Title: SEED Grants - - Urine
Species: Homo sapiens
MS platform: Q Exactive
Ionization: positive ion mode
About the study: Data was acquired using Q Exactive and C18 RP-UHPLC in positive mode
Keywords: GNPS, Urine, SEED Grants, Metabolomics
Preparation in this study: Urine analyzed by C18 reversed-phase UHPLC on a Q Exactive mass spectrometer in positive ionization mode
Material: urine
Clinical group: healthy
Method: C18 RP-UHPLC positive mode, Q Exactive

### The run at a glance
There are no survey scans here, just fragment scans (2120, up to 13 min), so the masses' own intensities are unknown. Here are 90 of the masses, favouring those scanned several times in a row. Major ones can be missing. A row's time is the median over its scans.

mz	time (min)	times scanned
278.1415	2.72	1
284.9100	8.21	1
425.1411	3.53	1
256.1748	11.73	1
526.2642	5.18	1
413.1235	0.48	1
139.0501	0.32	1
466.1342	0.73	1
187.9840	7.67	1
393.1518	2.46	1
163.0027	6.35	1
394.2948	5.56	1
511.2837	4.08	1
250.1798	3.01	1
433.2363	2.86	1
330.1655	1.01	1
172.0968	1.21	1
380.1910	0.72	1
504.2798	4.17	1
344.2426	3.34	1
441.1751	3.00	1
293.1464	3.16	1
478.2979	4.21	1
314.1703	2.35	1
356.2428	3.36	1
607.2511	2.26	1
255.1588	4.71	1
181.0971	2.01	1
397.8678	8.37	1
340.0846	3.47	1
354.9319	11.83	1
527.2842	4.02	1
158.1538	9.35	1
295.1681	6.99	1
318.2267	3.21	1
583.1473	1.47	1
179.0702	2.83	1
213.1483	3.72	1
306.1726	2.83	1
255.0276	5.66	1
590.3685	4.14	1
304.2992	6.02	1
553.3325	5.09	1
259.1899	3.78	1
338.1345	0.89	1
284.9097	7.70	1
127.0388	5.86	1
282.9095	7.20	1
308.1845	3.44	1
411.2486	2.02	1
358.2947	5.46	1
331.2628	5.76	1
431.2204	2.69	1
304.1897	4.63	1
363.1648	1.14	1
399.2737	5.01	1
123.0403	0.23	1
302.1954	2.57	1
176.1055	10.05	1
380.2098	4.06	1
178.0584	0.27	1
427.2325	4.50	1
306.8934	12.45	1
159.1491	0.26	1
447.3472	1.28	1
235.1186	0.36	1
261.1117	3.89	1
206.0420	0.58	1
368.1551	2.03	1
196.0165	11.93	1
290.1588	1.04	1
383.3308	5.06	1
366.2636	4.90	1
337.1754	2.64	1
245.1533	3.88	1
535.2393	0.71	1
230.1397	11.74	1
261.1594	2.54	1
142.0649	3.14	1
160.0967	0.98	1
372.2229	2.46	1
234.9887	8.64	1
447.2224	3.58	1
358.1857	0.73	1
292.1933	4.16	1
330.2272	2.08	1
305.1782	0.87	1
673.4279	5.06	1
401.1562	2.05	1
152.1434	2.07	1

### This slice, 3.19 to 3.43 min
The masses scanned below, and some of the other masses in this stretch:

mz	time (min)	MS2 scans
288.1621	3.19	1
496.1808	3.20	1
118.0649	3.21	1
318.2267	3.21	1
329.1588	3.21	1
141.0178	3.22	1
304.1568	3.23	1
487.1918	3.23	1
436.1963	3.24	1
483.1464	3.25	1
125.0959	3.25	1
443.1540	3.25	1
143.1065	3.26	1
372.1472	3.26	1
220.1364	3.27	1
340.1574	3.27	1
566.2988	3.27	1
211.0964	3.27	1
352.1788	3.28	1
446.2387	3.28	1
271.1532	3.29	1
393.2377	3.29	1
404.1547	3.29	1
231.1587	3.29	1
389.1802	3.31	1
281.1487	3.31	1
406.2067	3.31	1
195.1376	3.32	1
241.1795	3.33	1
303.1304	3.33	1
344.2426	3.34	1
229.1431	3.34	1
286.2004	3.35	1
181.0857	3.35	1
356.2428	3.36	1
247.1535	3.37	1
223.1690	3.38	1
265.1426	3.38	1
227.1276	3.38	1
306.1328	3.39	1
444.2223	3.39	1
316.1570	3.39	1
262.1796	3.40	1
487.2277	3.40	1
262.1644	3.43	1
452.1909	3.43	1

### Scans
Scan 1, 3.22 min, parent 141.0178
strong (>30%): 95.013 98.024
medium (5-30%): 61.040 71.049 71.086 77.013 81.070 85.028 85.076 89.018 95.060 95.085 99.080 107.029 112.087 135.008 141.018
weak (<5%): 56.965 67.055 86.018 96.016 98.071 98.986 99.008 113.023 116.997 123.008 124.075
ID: Ion formula probably C6H5O4+. Possibly formed in the source.
Peak assignments:
  m/z 85.028 C4H5O2+ (loss of C2O2)
  m/z 95.013 C5H3O2+ (loss of CH2O2)
  m/z 141.018 C6H5O4+ precursor

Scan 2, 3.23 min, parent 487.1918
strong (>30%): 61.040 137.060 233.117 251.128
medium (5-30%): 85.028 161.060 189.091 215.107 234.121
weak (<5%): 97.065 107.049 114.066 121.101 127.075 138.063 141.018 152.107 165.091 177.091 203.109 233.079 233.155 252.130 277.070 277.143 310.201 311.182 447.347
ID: Formula candidates: C21H31N2O11+, score 0.57. Assuming C21H31N2O11+: fragments: 251.128 C14H19O4+, 233.117 C14H17O3+, 215.107 C14H15O2+, 189.091 C12H13O2+, 165.091 C10H13O2+, 161.060 C10H9O2+, 137.060 C8H9O2+, 97.065 C6H9O+, 85.028 C4H5O2+. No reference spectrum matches.

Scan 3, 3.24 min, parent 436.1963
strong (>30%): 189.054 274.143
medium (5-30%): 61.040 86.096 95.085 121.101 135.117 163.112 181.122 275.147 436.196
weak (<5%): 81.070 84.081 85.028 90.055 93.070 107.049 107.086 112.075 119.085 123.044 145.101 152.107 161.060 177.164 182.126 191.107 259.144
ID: Ion C22H30NO8+, likely [M+H]+ of C22H29NO8; structure open.
Peak assignments:
  m/z 81.070 C6H9+
  m/z 86.096 C5H12N+
  m/z 90.055 C3H8NO2+
  m/z 95.085 C7H11+
  m/z 112.075 C6H10NO+
  m/z 121.101 C9H13+
  m/z 123.044 C7H7O2+
  m/z 135.117 C10H15+
  m/z 145.101 C11H13+
  m/z 152.107 C9H14NO+
  m/z 163.112 C11H15O+
  m/z 181.122 C11H17O2+
  m/z 189.054 C11H9O3+
  m/z 274.143 C16H20NO3+
  m/z 436.196 C22H30NO8+ precursor

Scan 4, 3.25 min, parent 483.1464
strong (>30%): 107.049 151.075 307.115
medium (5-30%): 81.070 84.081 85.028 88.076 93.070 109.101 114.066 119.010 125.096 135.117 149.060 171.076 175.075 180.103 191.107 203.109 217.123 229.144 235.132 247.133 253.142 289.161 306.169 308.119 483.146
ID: The ion is C20H28NaO12+. A better scan would help confirm this.
Peak assignments:
  m/z 81.070 C6H9+
  m/z 85.028 C4H5O2+
  m/z 93.070 C7H9+
  m/z 107.049 C7H7O+
  m/z 109.101 C8H13+
  m/z 119.010 C5H4NaO2+
  m/z 125.096 C8H13O+
  m/z 135.117 C10H15+
  m/z 149.060 C9H9O2+
  m/z 151.075 C9H11O2+
  m/z 175.075 C11H11O2+
  m/z 191.107 C12H15O2+
  m/z 217.123 C14H17O2+
  m/z 229.144 C12H21O4+
  m/z 247.133 C15H19O3+
  m/z 253.142 C14H21O4+
  m/z 307.115 C14H20NaO6+
  m/z 483.146 C20H28NaO12+ precursor

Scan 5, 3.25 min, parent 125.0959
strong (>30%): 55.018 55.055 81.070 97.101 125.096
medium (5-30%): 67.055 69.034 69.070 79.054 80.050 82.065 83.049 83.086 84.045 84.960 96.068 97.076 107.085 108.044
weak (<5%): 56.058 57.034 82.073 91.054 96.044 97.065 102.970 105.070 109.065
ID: The ion is C8H13O+.
Peak assignments:
  m/z 55.018 C3H3O+ (loss of C5H10)
  m/z 55.055 C4H7+ (loss of C4H6O)
  m/z 67.055 C5H7+ (loss of C3H6O)
  m/z 69.034 C4H5O+ (loss of C4H8)
  m/z 69.070 C5H9+ (loss of C3H4O)
  m/z 79.054 C6H7+ (loss of C2H6O)
  m/z 81.070 C6H9+ (loss of C2H4O)
  m/z 83.049 C5H7O+ (loss of C3H6)
  m/z 83.086 C6H11+ (loss of C2H2O)
  m/z 97.101 C7H13+ (loss of CO)
  m/z 107.085 C8H11+ (loss of H2O)
  m/z 125.096 C8H13O+ precursor

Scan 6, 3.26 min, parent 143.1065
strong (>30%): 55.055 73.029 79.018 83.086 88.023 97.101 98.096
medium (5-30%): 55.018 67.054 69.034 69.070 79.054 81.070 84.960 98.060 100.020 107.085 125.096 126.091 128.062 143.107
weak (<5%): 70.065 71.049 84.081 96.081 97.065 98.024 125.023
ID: Ion C8H15O2+, likely [M+H]+ of C8H14O2; structure open.
Peak assignments:
  m/z 55.018 C3H3O+ (loss of C5H12O)
  m/z 55.055 C4H7+ (loss of C4H8O2)
  m/z 67.054 C5H7+ (loss of C3H8O2)
  m/z 69.034 C4H5O+ (loss of C4H10O)
  m/z 69.070 C5H9+ (loss of C3H6O2)
  m/z 71.049 C4H7O+ (loss of C4H8O)
  m/z 73.029 C3H5O2+ (loss of C5H10)
  m/z 79.054 C6H7+
  m/z 81.070 C6H9+ (loss of C2H6O2)
  m/z 83.086 C6H11+ (loss of C2H4O2)
  m/z 97.065 C6H9O+ (loss of C2H6O)
  m/z 97.101 C7H13+ (loss of CH2O2)
  m/z 107.085 C8H11+ (loss of 2 H2O)
  m/z 125.096 C8H13O+ (loss of H2O)
  m/z 143.107 C8H15O2+ precursor
Structure candidates for C8H14O2 [M+H]+, most likely first:
  CCCC1CCCC(=O)O1, p=8%
  gamma-Octanolactone, CCCCC1CCC(=O)O1, p=8%
  6,6-dimethyloxepan-2-one, CC1(C)CCCC(=O)OC1, p=3%
  not listed, p=81%

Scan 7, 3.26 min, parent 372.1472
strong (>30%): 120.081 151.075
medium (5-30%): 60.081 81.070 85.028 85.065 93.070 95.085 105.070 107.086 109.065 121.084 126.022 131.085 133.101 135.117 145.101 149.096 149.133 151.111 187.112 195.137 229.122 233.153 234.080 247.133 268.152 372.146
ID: Ion C17H26NO6S+, likely [M+H]+ of C17H25NO6S; structure open. Class: Benzopyrans.
Peak assignments:
  m/z 60.081 C3H10N+
  m/z 81.070 C6H9+
  m/z 85.028 C4H5O2+
  m/z 85.065 C5H9O+
  m/z 93.070 C7H9+
  m/z 95.085 C7H11+
  m/z 105.070 C8H9+
  m/z 107.086 C8H11+
  m/z 109.065 C7H9O+
  m/z 120.081 C8H10N+
  m/z 126.022 C2H8NO3S+
  m/z 131.085 C10H11+
  m/z 133.101 C10H13+
  m/z 135.117 C10H15+
  m/z 145.101 C11H13+
  m/z 149.096 C10H13O+
  m/z 149.133 C11H17+
  m/z 151.075 C9H11O2+
  m/z 151.111 C10H15O+
  m/z 187.112 C13H15O+
  m/z 195.137 C12H19O2+
  m/z 229.122 C15H17O2+
  m/z 233.153 C15H21O2+
  m/z 234.080 C9H16NO4S+
  m/z 247.133 C15H19O3+
  m/z 372.146 C17H26NO6S+ precursor
Structure candidates for C17H25NO6S [M+H]+, most likely first:
  Cc1c(O)cc2c(c1C)OC(C)(CCC(=O)NCCS(=O)(=O)O)CC2 (in silico), p=21%
  not listed, p=79%

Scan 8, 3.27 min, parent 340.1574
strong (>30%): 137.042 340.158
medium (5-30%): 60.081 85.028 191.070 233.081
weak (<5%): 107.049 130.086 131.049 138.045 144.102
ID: Ion C17H26NO4S+, likely [M]+ of C17H26NO4S; structure open.
Peak assignments:
  m/z 60.081 C3H10N+
  m/z 85.028 C4H5O2+
  m/z 137.042 C8H9S+
  m/z 191.070 C11H11O3+
  m/z 233.081 C13H13O4+
  m/z 340.158 C17H26NO4S+ precursor
Structure candidates for C17H26NO4S [M]+, most likely first:
  CSC(CC(=O)OC(CC(=O)O)C[N+](C)(C)C)c1ccccc1 (in silico), p=16%
  not listed, p=84%

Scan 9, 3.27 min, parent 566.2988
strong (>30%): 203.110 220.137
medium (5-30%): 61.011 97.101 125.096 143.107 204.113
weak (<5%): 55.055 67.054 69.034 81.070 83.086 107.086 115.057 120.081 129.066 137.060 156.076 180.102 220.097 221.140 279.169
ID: Fragments with one fitting formula: 143.107 C8H15O2+, 125.096 C8H13O+, 97.101 C7H13+. Formula: undetermined. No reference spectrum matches.

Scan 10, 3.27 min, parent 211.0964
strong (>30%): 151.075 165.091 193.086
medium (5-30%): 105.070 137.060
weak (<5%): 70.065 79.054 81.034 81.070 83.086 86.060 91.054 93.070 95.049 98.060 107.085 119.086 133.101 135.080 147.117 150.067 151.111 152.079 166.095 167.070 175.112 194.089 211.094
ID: The ion is C11H15O4+. Class: Phenylpropanoic acids.
Peak assignments:
  m/z 105.070 C8H9+
  m/z 137.060 C8H9O2+ (loss of C3H6O2)
  m/z 151.075 C9H11O2+ (loss of C2H4O2)
  m/z 165.091 C10H13O2+ (loss of CH2O2)
  m/z 167.070 C9H11O3+ (loss of C2H4O)
  m/z 193.086 C11H13O3+ (loss of H2O)

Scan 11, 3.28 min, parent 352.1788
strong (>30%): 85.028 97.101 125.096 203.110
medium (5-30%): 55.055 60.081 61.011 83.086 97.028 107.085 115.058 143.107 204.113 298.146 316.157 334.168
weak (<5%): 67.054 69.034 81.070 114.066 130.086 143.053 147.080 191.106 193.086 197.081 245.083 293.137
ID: Precursor loses H2O to 334.168, 3 H2O to 298.146. Formula candidates: C15H30NO6S+, score 0.86. If right, neutral C15H29NO6S, [M+H]+. Assuming C15H30NO6S+: peaks explained: 334.168 C15H28NO5S+, 316.157 C15H26NO4S+, 298.146 C15H24NO3S+, 203.110 C10H19O2S+, 193.086 C11H13O3+, 147.080 C10H11O+, 143.107 C8H15O2+, 125.096 C8H13O+, 115.058 C6H11S+, 107.085 C8H11+, 97.101 C7H13+, 97.028 C5H5O2+, 85.028 C4H5O2+, 83.086 C6H11+, 69.034 C4H5O+, 61.011 C2H5S+, 60.081 C3H10N+, 55.055 C4H7+. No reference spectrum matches.

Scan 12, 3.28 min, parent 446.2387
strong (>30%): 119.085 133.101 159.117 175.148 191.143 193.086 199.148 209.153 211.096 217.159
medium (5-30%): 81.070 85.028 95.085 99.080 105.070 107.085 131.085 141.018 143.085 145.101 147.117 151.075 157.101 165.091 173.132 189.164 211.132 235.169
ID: Ion formula probably C21H36NO9+.
Peak assignments:
  m/z 81.070 C6H9+
  m/z 85.028 C4H5O2+
  m/z 95.085 C7H11+
  m/z 99.080 C6H11O+
  m/z 105.070 C8H9+
  m/z 107.085 C8H11+
  m/z 119.085 C9H11+
  m/z 131.085 C10H11+
  m/z 133.101 C10H13+
  m/z 141.018 C6H5O4+
  m/z 143.085 C11H11+
  m/z 145.101 C11H13+
  m/z 147.117 C11H15+
  m/z 151.075 C9H11O2+
  m/z 157.101 C12H13+
  m/z 159.117 C12H15+
  m/z 165.091 C10H13O2+
  m/z 173.132 C13H17+
  m/z 175.148 C13H19+
  m/z 189.164 C14H21+
  m/z 191.143 C13H19O+
  m/z 193.086 C11H13O3+
  m/z 199.148 C15H19+
  m/z 209.153 C13H21O2+
  m/z 211.096 C11H15O4+
  m/z 217.159 C15H21O+
  m/z 235.169 C15H23O2+

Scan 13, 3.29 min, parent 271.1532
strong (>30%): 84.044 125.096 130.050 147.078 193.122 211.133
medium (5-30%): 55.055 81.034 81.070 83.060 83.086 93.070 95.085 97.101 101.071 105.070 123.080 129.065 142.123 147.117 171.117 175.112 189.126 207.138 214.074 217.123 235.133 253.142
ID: The ion is C14H23O5+. Another ion of the same compound would help confirm this.

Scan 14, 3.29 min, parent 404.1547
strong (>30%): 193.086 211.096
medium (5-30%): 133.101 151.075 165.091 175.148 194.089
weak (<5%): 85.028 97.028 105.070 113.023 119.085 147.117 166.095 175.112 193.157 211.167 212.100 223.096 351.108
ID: The ion is C17H26NO10+.
Peak assignments:
  m/z 133.101 C10H13+
  m/z 151.075 C9H11O2+
  m/z 165.091 C10H13O2+
  m/z 175.148 C13H19+
  m/z 193.086 C11H13O3+
  m/z 211.096 C11H15O4+

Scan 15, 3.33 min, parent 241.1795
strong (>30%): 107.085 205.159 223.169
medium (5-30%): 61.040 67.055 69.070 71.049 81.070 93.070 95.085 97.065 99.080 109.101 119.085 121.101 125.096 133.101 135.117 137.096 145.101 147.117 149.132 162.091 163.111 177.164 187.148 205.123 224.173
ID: Level 3: related to FA 18:2;O, with -C4H8 (-56.0626 Da). That gives C14H24O3 ([M+H]+). The formula is firmer than the structure.
Peak assignments:
  m/z 67.055 C5H7+
  m/z 71.049 C4H7O+
  m/z 81.070 C6H9+
  m/z 93.070 C7H9+
  m/z 95.085 C7H11+
  m/z 97.065 C6H9O+
  m/z 99.080 C6H11O+
  m/z 107.085 C8H11+
  m/z 109.101 C8H13+
  m/z 119.085 C9H11+
  m/z 121.101 C9H13+
  m/z 125.096 C8H13O+
  m/z 135.117 C10H15+
  m/z 145.101 C11H13+
  m/z 147.117 C11H15+
  m/z 149.132 C11H17+ (loss of C3H8O3)
  m/z 163.111 C11H15O+
  m/z 177.164 C13H21+ (loss of CH2O2 + H2O)
  m/z 187.148 C14H19+ (loss of 3 H2O)
  m/z 205.159 C14H21O+ (loss of 2 H2O)
  m/z 223.169 C14H23O2+ (loss of H2O)

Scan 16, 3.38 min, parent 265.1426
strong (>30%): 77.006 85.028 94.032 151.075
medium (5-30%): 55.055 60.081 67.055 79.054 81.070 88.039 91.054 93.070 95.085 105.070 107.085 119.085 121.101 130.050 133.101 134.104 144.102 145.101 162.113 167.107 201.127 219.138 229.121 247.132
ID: The ion is C15H21O4+.
Peak assignments:
  m/z 55.055 C4H7+
  m/z 67.055 C5H7+
  m/z 79.054 C6H7+
  m/z 81.070 C6H9+
  m/z 85.028 C4H5O2+
  m/z 91.054 C7H7+
  m/z 93.070 C7H9+
  m/z 95.085 C7H11+
  m/z 105.070 C8H9+
  m/z 107.085 C8H11+
  m/z 119.085 C9H11+
  m/z 121.101 C9H13+
  m/z 133.101 C10H13+
  m/z 145.101 C11H13+
  m/z 151.075 C9H11O2+
  m/z 167.107 C10H15O2+ (loss of C5H6O2)
  m/z 201.127 C14H17O+ (loss of CH2O2 + H2O)
  m/z 219.138 C14H19O2+ (loss of CH2O2)
  m/z 247.132 C15H19O3+ (loss of H2O)

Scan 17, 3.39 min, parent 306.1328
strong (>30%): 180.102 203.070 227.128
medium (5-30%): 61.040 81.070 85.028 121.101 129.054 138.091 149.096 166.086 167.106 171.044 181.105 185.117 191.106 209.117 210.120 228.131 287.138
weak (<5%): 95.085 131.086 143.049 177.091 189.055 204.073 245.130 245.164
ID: The ion is C16H20NO5+.
Peak assignments:
  m/z 81.070 C6H9+
  m/z 85.028 C4H5O2+
  m/z 95.085 C7H11+
  m/z 121.101 C9H13+
  m/z 129.054 C6H9O3+
  m/z 131.086 C10H11+
  m/z 138.091 C8H12NO+
  m/z 143.049 C10H7O+
  m/z 149.096 C10H13O+
  m/z 166.086 C9H12NO2+
  m/z 167.106 C10H15O2+
  m/z 171.044 C11H7O2+
  m/z 177.091 C11H13O2+
  m/z 180.102 C10H14NO2+
  m/z 185.117 C10H17O3+
  m/z 189.055 C11H9O3+
  m/z 191.106 C12H15O2+
  m/z 203.070 C12H11O3+
  m/z 209.117 C12H17O3+ (loss of C4H3NO2)

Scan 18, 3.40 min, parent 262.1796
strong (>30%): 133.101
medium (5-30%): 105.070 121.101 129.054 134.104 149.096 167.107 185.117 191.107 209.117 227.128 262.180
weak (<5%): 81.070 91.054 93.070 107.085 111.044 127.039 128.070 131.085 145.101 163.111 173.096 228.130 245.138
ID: The ion is C16H24NO2+.
Peak assignments:
  m/z 105.070 C8H9+
  m/z 121.101 C9H13+
  m/z 133.101 C10H13+
  m/z 149.096 C10H13O+
  m/z 167.107 C10H15O2+ (loss of C6H9N)
  m/z 191.107 C12H15O2+ (loss of C4H9N)
  m/z 262.180 C16H24NO2+ precursor

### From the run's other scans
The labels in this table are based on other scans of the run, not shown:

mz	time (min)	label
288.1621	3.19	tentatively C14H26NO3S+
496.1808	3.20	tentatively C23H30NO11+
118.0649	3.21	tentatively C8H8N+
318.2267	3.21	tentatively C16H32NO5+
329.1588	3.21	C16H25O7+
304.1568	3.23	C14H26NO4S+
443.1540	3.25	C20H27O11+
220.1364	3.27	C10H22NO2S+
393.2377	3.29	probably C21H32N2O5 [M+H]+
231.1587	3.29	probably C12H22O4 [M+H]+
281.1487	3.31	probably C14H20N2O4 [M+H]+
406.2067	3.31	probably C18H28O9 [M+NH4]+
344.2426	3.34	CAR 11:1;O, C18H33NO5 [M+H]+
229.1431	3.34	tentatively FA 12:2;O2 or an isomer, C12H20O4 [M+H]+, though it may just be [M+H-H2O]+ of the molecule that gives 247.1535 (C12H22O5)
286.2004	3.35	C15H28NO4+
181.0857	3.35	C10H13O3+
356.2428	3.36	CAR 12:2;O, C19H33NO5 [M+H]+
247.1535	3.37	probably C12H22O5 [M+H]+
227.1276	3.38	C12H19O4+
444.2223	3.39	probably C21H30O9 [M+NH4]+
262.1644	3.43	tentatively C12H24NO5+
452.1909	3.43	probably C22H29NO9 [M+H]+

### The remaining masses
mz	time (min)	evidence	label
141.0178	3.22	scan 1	tentatively C6H5O4+
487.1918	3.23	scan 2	unknown
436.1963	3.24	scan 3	probably C22H29NO8 [M+H]+
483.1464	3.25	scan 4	probably C20H28NaO12+
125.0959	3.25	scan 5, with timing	probably [M+H-H2O]+ of the molecule that gives 143.1065 (C8H14O2)
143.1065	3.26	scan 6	probably C8H14O2 [M+H]+
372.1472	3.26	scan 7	probably C17H25NO6S [M+H]+
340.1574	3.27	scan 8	probably C17H26NO4S [M]+
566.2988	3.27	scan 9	unknown
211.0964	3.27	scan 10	C11H15O4+
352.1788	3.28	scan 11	unknown
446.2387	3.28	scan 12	tentatively C21H36NO9+
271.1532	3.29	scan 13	probably C14H23O5+
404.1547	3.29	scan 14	C17H26NO10+
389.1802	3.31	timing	probably [M+H]+ of the molecule that gives 406.2067 (C18H28O9)
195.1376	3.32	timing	probably [M+H-2H2O]+ of the molecule that gives 231.1587 (C12H22O4)
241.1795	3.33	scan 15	probably C14H24O3 [M+H]+
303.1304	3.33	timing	probably [M+Na]+ of the molecule that gives 281.1487 (C14H20N2O4)
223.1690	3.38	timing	probably [M+H-H2O]+ of the molecule that gives 241.1795 (C14H24O3)
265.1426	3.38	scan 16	C15H21O4+
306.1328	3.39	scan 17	C16H20NO5+
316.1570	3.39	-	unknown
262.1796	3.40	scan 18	C16H24NO2+
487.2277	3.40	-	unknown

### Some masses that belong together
- At 3.26 min, 2 masses probably come from one molecule, C8H14O2: 143.1065 [M+H]+ and 125.0959 [M+H-H2O]+.
- At 3.29 min, 2 masses probably come from one molecule, C12H22O4: 231.1587 [M+H]+ and 195.1376 [M+H-2H2O]+.
- At 3.31 min, 2 masses probably come from one molecule, C14H20N2O4: 281.1487 [M+H]+ and 303.1304 [M+Na]+.
- At 3.31 min, 2 masses probably come from one molecule, C18H28O9: 406.2067 [M+NH4]+ and 389.1802 [M+H]+.
- At 3.33 min, 2 masses probably come from one molecule, C14H24O3: 241.1795 [M+H]+ and 223.1690 [M+H-H2O]+.